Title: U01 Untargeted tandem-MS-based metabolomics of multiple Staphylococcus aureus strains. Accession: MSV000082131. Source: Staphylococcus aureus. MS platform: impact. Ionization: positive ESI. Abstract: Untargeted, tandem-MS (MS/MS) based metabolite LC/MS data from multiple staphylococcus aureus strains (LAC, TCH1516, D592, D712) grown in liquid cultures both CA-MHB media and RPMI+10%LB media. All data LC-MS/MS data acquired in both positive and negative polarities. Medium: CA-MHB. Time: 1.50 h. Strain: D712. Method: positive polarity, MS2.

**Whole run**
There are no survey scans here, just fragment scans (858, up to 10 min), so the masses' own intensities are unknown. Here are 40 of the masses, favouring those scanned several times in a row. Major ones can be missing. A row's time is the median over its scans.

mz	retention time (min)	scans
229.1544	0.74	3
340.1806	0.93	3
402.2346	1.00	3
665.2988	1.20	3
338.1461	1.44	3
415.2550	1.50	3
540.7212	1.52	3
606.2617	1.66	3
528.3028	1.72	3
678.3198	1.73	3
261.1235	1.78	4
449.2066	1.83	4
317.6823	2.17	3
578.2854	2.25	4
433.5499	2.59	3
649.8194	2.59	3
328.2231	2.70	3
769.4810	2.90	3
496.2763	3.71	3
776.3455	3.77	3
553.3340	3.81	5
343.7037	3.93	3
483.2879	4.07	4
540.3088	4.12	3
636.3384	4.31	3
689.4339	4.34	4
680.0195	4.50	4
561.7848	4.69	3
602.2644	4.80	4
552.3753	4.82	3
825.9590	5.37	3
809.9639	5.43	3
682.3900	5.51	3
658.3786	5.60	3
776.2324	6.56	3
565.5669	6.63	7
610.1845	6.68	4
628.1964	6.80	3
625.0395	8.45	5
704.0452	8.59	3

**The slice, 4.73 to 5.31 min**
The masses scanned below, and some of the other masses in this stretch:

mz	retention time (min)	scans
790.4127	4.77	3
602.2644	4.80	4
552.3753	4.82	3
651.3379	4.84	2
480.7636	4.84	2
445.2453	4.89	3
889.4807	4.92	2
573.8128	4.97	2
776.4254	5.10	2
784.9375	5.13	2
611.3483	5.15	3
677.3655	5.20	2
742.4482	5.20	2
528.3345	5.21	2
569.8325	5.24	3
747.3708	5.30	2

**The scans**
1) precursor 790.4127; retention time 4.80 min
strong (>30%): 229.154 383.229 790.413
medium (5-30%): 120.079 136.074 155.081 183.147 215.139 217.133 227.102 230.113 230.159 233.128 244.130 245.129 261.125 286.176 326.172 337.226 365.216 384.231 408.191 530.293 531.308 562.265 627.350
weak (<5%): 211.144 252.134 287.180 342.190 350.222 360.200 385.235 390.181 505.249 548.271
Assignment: Peaks explained: 229.154 C11H21N2O3+, 217.133 C13H17N2O+. Likely CCC(C)C(NC(=O)C1CCCN1C(=O)CNC(=O)C1CCCN1C(=O)C(Cc1ccccc1)NC(=O)C1CCCN1C(=O)C(N)Cc1ccc(O)cc1)C(=O)O or a close isomer (C41H55N7O9, [M+H]+).

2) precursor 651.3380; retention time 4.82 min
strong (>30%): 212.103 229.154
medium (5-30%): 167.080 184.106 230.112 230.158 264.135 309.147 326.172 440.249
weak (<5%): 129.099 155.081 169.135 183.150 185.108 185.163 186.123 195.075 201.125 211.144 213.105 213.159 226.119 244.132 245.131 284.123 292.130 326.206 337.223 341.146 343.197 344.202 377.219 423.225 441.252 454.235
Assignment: C30H47N6O10+; most likely C30H46N6O10 as [M+H]+. No structure assigned. This scan alone may not settle the call.

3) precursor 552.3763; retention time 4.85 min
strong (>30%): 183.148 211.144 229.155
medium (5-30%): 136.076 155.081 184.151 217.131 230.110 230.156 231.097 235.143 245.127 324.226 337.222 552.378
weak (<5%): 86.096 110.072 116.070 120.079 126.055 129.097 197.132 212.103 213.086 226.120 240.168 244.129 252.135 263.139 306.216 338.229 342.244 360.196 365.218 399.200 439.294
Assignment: C28H50N5O6+; most likely C28H49N5O6 as [M+H]+. No structure assigned.
Structure candidates for C28H49N5O6 [M+H]+, most likely first: CC(C)CC(N)C(=O)N1CCCC1C(=O)NC(CC(C)C)C(=O)N1CCCC1C(=O)NC(CC(C)C)C(=O)O (0.11) | CCC(C)C(N)C(=O)N1CCCC1C(=O)NC(C(=O)N1CCCC1C(=O)NC(C(=O)O)C(C)CC)C(C)CC (in silico) (0.04) | not listed (0.85)

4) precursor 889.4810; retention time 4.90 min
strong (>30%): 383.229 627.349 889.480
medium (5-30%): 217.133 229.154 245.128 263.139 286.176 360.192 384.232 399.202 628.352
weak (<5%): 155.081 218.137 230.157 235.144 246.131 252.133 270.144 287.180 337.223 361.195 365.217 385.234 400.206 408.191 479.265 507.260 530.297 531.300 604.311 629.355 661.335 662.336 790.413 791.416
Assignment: Fragments: 263.139 C14H19N2O3+, 229.154 C11H21N2O3+, 217.133 C13H17N2O+. [M+H]+ of C46H64N8O10; a weak lead is CCC(C)C(NC(=O)C1CCCN1C(=O)CNC(=O)C1CCCN1C(=O)C(Cc1ccccc1)NC(=O)C1CCCN1C(=O)C(Cc1ccc(O)cc1)NC(=O)C(N)C(C)C)C(=O)O or something close to it. Class: Carboxylic acids and derivatives.
Structure candidates for C46H64N8O10 [M+H]+, most likely first: CCC(C)C(NC(=O)C1CCCN1C(=O)CNC(=O)C1CCCN1C(=O)C(Cc1ccccc1)NC(=O)C1CCCN1C(=O)C(Cc1ccc(O)cc1)NC(=O)C(N)C(C)C)C(=O)O (0.38) | not listed (0.62)

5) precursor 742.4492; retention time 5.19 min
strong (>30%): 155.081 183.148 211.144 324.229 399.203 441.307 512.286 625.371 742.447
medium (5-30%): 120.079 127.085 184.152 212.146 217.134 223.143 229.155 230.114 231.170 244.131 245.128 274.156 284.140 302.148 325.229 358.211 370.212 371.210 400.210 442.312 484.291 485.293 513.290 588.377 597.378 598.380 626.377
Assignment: [M+H]+ of C38H59N7O8; a weak lead is CCC(C)C(NC(=O)C(NC(=O)C1CCCN1C(=O)C(Cc1ccccc1)NC(=O)C1CCCN1C(=O)CN)C(C)CC)C(=O)NC(C(=O)O)C(C)C or something close to it. Class: Polypeptides.
Structure candidates for C38H59N7O8 [M+H]+, most likely first: CCC(C)C(NC(=O)C(NC(=O)C1CCCN1C(=O)C(Cc1ccccc1)NC(=O)C1CCCN1C(=O)CN)C(C)CC)C(=O)NC(C(=O)O)C(C)C (0.42) | CCC(C)C(NC(=O)C1CCCN1C(=O)C(Cc1ccccc1)NC(=O)C1CCCN1C(=O)CN)C(=O)NC(CC(C)C)C(=O)NC(C(=O)O)C(C)C (0.12) | not listed (0.46)

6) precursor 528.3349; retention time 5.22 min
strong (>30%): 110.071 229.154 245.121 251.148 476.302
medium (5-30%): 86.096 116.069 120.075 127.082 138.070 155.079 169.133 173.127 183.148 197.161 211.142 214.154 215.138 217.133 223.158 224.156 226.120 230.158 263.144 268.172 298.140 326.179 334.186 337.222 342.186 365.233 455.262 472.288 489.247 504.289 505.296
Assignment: Low-mass fragments fit 116.069 C5H10NO2+, 86.096 C5H12N+.

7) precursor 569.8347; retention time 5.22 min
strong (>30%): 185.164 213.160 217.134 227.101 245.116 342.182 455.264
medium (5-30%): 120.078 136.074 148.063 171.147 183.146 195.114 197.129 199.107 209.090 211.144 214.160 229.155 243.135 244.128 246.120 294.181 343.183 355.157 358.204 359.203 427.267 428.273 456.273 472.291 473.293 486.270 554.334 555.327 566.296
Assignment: Unknown.

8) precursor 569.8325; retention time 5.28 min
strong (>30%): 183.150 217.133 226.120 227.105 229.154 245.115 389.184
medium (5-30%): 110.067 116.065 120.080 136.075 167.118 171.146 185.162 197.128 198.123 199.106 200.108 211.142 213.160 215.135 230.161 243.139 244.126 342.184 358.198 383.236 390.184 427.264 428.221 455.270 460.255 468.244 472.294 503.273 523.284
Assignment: Low-mass fragments fit 167.118 C9H15N2O+, 120.080 C8H10N+. Often a marker: 120.080 (phenylalanine immonium); isomers are possible.

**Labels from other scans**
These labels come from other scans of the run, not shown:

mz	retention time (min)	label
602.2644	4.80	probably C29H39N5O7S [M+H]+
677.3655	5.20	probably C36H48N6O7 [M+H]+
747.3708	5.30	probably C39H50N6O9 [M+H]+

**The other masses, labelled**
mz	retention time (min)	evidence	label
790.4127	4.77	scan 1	likely CCC(C)C(NC(=O)C1CCCN1C(=O)CNC(=O)C1CCCN1C(=O)C(Cc1ccccc1)NC(=O)C1CCCN1C(=O)C(N)Cc1ccc(O)cc1)C(=O)O or an isomer, C41H55N7O9 [M+H]+
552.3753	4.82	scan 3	probably C28H49N5O6 [M+H]+
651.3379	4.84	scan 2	probably C30H46N6O10 [M+H]+
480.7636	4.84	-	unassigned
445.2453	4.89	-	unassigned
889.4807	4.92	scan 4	tentatively CCC(C)C(NC(=O)C1CCCN1C(=O)CNC(=O)C1CCCN1C(=O)C(Cc1ccccc1)NC(=O)C1CCCN1C(=O)C(Cc1ccc(O)cc1)NC(=O)C(N)C(C)C)C(=O)O or an isomer, C46H64N8O10 [M+H]+
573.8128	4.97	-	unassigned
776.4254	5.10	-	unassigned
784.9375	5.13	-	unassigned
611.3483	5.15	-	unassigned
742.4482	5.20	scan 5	tentatively CCC(C)C(NC(=O)C(NC(=O)C1CCCN1C(=O)C(Cc1ccccc1)NC(=O)C1CCCN1C(=O)CN)C(C)CC)C(=O)NC(C(=O)O)C(C)C or an isomer, C38H59N7O8 [M+H]+
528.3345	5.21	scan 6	unassigned
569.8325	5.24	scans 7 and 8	unassigned